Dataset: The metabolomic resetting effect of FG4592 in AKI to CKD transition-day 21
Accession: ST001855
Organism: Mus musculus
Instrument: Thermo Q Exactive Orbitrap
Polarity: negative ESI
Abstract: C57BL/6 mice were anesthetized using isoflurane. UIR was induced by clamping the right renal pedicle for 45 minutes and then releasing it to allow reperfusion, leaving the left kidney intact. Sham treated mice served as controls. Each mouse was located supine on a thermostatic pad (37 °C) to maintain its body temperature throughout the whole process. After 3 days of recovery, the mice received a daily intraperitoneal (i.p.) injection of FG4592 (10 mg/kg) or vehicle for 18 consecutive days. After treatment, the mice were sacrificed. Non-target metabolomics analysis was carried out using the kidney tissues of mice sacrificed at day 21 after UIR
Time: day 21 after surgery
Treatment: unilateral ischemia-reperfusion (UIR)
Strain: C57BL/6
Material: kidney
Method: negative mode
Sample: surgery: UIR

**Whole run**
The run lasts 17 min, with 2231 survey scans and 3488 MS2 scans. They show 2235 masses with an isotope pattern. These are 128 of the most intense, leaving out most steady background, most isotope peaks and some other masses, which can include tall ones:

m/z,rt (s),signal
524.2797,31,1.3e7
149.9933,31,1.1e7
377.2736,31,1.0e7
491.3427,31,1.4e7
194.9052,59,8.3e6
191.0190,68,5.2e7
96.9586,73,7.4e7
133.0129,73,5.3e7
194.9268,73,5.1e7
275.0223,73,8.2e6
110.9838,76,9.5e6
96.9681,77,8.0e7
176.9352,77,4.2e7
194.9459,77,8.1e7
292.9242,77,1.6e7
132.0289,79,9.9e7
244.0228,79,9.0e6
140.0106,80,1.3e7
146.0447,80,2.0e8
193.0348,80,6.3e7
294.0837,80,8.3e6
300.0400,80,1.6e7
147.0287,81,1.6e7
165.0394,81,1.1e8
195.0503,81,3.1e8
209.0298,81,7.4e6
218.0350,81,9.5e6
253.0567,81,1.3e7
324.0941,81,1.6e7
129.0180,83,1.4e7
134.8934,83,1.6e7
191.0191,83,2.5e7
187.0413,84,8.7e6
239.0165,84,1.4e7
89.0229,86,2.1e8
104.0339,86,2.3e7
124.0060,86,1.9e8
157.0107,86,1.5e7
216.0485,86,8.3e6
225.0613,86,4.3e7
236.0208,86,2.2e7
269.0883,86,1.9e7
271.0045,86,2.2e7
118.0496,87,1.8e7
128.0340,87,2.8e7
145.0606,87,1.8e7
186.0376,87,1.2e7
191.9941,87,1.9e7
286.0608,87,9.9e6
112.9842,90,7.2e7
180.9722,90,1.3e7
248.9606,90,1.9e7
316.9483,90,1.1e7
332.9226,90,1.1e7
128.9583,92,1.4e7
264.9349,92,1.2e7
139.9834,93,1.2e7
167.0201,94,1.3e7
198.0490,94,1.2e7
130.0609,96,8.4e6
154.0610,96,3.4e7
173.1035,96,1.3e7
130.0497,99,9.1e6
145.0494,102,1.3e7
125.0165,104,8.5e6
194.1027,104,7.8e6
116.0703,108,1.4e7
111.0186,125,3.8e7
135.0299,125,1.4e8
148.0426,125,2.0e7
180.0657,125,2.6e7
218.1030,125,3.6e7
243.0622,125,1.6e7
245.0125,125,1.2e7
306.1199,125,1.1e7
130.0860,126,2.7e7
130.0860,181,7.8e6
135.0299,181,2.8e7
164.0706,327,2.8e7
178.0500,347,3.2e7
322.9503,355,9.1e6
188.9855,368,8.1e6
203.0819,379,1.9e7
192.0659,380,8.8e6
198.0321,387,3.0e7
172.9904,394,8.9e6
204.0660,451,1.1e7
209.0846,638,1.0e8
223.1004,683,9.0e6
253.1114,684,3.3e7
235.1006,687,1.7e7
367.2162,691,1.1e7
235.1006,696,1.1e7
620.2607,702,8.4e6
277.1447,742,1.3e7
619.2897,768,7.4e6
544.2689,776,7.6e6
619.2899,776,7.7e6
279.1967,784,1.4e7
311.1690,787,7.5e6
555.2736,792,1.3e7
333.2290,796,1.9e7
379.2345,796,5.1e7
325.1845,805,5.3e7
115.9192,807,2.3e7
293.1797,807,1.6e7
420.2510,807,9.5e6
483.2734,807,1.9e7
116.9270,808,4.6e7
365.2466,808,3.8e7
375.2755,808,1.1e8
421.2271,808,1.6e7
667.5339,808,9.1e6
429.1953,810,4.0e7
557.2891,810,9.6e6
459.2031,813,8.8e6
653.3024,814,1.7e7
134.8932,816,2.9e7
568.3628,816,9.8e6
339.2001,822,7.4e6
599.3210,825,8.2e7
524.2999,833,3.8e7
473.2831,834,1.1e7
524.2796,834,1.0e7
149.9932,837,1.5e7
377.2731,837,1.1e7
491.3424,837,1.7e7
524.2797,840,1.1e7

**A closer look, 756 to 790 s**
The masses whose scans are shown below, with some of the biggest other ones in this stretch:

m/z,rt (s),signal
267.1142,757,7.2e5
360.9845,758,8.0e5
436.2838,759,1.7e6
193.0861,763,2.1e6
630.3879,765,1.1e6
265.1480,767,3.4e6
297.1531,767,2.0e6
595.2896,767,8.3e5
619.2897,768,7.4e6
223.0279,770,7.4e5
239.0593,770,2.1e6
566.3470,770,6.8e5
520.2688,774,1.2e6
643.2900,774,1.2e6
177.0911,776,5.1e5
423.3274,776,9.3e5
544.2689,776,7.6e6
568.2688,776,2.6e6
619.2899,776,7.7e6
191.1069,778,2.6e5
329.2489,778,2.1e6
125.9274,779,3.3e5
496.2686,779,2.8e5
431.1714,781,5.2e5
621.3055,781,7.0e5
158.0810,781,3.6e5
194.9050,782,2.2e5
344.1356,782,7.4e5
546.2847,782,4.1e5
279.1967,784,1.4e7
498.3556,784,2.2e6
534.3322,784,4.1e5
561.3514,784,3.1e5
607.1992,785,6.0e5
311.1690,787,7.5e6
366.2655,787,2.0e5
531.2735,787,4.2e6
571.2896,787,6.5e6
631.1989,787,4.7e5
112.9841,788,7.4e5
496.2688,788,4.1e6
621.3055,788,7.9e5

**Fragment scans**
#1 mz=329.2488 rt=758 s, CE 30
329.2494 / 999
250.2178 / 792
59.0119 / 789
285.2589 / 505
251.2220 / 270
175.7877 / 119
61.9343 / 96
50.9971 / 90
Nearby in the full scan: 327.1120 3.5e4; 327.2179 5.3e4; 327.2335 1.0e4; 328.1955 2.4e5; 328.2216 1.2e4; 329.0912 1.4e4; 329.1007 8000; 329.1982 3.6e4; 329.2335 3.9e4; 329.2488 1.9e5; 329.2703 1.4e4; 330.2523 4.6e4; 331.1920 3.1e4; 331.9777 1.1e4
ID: Ion formula C22H33O2-; adduct and structure open. A better scan would help confirm this.

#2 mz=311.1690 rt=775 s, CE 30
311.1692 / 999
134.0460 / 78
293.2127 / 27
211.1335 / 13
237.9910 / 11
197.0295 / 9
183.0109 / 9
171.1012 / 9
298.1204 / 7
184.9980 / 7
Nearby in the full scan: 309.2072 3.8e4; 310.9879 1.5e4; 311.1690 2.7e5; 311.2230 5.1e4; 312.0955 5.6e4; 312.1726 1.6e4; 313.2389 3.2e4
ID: Ion C17H27O3S-, likely [M-H]- of C17H28O3S; structure open.

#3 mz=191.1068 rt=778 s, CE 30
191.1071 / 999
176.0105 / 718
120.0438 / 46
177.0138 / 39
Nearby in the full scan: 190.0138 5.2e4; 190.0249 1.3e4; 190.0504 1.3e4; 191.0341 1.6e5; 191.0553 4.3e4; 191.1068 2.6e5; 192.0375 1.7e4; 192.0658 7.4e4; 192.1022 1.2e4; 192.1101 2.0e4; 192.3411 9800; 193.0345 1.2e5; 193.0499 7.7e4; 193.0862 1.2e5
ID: Ion formula probably C12H15O2-.

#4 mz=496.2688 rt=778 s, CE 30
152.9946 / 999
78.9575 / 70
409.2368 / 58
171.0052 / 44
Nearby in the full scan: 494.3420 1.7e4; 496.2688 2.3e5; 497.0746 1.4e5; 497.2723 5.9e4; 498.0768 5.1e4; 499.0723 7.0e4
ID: Likely the lipid LPS 16:0 (C22H44NO9P, [M-H]-).
Peaks: 78.9575 O3P- | 152.9946 C3H6O5P-

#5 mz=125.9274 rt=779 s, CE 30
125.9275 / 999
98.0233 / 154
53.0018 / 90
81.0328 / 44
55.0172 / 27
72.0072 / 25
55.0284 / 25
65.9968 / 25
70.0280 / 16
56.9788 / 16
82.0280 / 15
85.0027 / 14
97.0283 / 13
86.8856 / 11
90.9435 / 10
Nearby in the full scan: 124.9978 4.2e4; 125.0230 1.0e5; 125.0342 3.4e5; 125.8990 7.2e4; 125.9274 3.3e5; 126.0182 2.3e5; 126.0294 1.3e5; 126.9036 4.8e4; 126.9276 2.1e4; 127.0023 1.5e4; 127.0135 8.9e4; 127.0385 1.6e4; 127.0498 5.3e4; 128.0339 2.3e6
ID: No formula scored well. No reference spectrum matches. The spectrum may be mixed.

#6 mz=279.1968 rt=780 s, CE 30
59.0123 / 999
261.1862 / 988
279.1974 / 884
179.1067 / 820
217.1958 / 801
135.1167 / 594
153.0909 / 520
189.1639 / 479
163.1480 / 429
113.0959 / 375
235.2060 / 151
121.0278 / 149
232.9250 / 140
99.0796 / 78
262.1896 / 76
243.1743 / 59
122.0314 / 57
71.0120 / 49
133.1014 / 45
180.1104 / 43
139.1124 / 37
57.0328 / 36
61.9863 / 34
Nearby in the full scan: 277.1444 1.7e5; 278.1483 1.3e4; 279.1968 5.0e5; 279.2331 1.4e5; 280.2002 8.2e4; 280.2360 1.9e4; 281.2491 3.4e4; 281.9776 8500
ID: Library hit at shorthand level: FA 17:3;O | C17H28O3 | [M-H]-.
Peaks: 59.0123 C2H3O2- | 113.0959 C7H13O- | 135.1167 C10H15- | 163.1480 C12H19- | 179.1067 C11H15O2- | 189.1639 C14H21- (loss of C3H6O3) | 217.1958 C16H25- (loss of CH2O3) | 235.2060 C16H27O- (loss of CO2) | 261.1862 C17H25O2- (loss of H2O)

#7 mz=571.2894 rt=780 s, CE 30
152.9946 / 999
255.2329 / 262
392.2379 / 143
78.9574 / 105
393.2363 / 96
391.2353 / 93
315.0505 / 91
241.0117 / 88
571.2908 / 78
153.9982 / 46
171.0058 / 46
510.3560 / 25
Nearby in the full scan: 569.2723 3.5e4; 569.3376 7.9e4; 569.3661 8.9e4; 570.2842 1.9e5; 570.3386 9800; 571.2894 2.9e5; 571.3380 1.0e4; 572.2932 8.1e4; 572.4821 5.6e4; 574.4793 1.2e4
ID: Lipid: LPI 16:0 (C25H49O12P, [M-H]-). The spectrum gives chain length, not branching or attachment site.
Peaks: 78.9574 O3P- | 152.9946 C3H6O5P- | 255.2329 C16H31O2- | 391.2353 C23H36O3P- | 393.2363 C19H38O6P-

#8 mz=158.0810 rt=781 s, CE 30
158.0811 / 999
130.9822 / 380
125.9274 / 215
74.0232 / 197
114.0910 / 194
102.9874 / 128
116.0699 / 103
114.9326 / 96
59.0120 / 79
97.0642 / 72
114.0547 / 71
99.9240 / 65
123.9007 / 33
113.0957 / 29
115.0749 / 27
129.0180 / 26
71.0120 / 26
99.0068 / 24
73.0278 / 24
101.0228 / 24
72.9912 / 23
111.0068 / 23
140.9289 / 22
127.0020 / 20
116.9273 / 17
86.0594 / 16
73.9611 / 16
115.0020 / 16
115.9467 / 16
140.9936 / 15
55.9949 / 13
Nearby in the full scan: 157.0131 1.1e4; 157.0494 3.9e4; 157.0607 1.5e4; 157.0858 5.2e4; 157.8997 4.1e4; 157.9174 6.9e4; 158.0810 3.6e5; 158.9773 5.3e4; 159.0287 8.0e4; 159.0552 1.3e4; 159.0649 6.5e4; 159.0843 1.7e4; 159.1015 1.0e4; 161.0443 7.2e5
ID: Ion formula probably C7H12NO3-.

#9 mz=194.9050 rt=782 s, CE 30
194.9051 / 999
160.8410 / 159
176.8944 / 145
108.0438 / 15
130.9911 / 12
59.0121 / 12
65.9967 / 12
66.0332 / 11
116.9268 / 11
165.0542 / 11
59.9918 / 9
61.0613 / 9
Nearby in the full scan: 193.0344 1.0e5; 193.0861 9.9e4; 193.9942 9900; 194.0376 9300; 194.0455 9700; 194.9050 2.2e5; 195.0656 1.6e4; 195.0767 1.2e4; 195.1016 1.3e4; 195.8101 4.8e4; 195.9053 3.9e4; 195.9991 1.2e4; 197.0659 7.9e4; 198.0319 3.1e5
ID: Likely inorganic or metal-containing ion.

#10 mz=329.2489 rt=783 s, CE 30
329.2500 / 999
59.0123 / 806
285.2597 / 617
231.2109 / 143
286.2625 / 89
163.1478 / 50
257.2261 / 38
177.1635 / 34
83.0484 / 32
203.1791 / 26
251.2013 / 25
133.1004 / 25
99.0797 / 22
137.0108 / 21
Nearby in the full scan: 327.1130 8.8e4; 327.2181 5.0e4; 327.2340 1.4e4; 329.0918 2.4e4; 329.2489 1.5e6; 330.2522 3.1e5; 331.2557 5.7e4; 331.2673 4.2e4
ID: Losses from the precursor: CO2 to 285.2597. Low-mass fragments fit 59.0123 C2H3O2-. No formula scored well. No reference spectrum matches.

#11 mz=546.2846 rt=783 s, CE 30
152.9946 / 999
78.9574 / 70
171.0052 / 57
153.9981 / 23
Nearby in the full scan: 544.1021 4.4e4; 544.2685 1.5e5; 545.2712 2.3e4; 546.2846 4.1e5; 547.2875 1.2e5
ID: Tentatively the lipid LPS 20:3 (C26H46NO9P, [M-H]-). A better scan would help confirm this.
Peaks: 78.9574 O3P- | 152.9946 C3H6O5P-

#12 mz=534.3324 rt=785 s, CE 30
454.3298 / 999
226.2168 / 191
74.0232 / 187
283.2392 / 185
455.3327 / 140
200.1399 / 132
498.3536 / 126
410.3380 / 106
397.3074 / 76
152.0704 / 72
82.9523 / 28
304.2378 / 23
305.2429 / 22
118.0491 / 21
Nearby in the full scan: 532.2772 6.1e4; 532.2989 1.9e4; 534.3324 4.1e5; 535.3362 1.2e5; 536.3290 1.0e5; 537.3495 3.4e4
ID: Ion formula probably C26H49ClN3O6-. This ion alone may not settle the call.

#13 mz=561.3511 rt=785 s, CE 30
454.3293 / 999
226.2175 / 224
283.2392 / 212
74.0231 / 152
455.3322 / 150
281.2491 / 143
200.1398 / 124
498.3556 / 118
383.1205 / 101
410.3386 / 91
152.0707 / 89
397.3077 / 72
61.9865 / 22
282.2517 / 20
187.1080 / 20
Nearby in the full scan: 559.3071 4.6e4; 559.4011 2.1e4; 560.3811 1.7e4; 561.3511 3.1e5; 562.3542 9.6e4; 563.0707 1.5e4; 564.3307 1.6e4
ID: Comes out with scan 12, and together they fit one molecule, C26H49N3O6, as [M+Cl]- there and [M+NO3]- here. Without that clue: Low-mass fragments fit 74.0231 C2H4NO2-. Often a marker: 74.0231 (glycinate); isomers are possible. Tentative formulas, best first: C31H49N2O7-, score 0.15. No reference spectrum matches.

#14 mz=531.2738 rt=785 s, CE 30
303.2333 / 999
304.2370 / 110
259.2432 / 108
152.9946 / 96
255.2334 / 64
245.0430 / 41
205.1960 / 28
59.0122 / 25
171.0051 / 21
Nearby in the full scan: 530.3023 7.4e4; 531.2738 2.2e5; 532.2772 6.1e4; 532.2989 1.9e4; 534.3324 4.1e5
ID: Tentatively the lipid LPG 20:4 (C26H45O9P, [M-H]-).
Peaks: 152.9946 C3H6O5P- | 255.2334 C16H31O2- | 259.2432 C19H31- | 303.2333 C20H31O2-

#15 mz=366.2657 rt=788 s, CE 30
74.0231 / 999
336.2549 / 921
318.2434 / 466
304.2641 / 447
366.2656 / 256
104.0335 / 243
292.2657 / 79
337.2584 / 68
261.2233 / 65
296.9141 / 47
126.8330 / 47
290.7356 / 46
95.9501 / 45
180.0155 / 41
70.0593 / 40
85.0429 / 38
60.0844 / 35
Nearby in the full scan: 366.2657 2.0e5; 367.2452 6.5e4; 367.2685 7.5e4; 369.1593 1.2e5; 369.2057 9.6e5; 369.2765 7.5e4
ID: Tentatively the lipid FA 18:2 amide of serine (C21H37NO4, [M-H]-).
Peaks: 74.0231 C2H4NO2- | 104.0335 C3H6NO3- | 304.2641 C20H34NO- (loss of CH2O3) | 318.2434 C20H32NO2- (loss of CH4O2) | 336.2549 C20H34NO3- (loss of CH2O) | 366.2656 C21H36NO4- (precursor)

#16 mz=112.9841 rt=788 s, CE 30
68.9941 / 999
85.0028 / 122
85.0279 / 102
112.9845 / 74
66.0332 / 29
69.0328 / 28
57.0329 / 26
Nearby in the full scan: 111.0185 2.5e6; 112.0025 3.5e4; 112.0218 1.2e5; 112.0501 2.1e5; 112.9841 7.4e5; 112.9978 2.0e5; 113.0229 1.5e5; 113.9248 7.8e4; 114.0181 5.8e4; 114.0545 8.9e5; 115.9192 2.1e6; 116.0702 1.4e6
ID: [M-H]- of C2HF3O2, probably Trifluoroacetic acid, O=C(O)C(F)(F)F. A better scan would help confirm this.
Peaks: 68.9941 CF3- (loss of CO2) | 112.9845 C2F3O2- (precursor)
Chance of each structure for C2HF3O2 [M-H]-: Trifluoroacetic acid, O=C(O)C(F)(F)F, p=77% | not listed, p=23%

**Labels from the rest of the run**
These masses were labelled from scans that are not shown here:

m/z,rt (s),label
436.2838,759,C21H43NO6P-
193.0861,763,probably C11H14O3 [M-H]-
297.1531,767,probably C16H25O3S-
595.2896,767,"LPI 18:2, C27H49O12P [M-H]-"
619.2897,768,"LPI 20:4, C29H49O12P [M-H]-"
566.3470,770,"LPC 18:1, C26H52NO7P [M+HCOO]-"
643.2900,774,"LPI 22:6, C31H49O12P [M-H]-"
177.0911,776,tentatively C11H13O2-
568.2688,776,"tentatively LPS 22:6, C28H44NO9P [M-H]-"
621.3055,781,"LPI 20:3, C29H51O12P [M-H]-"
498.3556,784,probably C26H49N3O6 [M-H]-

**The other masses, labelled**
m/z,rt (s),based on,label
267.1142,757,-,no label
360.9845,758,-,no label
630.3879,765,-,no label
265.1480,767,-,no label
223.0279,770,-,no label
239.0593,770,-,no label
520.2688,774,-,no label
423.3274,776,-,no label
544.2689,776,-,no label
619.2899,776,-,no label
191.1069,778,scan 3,tentatively C12H15O2-
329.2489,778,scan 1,probably C22H33O2-
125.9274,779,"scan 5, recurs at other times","no label (perhaps background, or a peak's tail)"
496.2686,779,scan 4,"likely LPS 16:0, C22H44NO9P [M-H]-"
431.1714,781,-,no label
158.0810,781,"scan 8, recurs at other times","tentatively C7H12NO3- (perhaps background, or a peak's tail)"
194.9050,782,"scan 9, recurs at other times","probably an inorganic or metal-containing ion (perhaps background, or a peak's tail)"
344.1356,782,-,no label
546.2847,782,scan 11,"tentatively LPS 20:3, C26H46NO9P [M-H]-"
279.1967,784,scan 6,"putatively FA 17:3;O, C17H28O3 [M-H]-"
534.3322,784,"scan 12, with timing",probably [M+Cl]- of the molecule that gives 498.3556 (C26H49N3O6)
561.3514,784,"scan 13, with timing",probably [M+NO3]- of the molecule that gives 498.3556 (C26H49N3O6)
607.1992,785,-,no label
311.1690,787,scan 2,probably C17H28O3S [M-H]-
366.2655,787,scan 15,"tentatively FA 18:2 amide of serine, C21H37NO4 [M-H]-"
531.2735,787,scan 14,"tentatively LPG 20:4, C26H45O9P [M-H]-"
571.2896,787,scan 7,"LPI 16:0, C25H49O12P [M-H]-"
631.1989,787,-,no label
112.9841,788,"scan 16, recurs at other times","likely Trifluoroacetic acid, C2HF3O2 [M-H]-, usually a lab contaminant (perhaps background, or a peak's tail)"
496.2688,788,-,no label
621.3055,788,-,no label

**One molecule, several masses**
- At 784 s, 3 masses probably come from one molecule, C26H49N3O6: 498.3556 [M-H]-, 534.3322 [M+Cl]- and 561.3514 [M+NO3]-.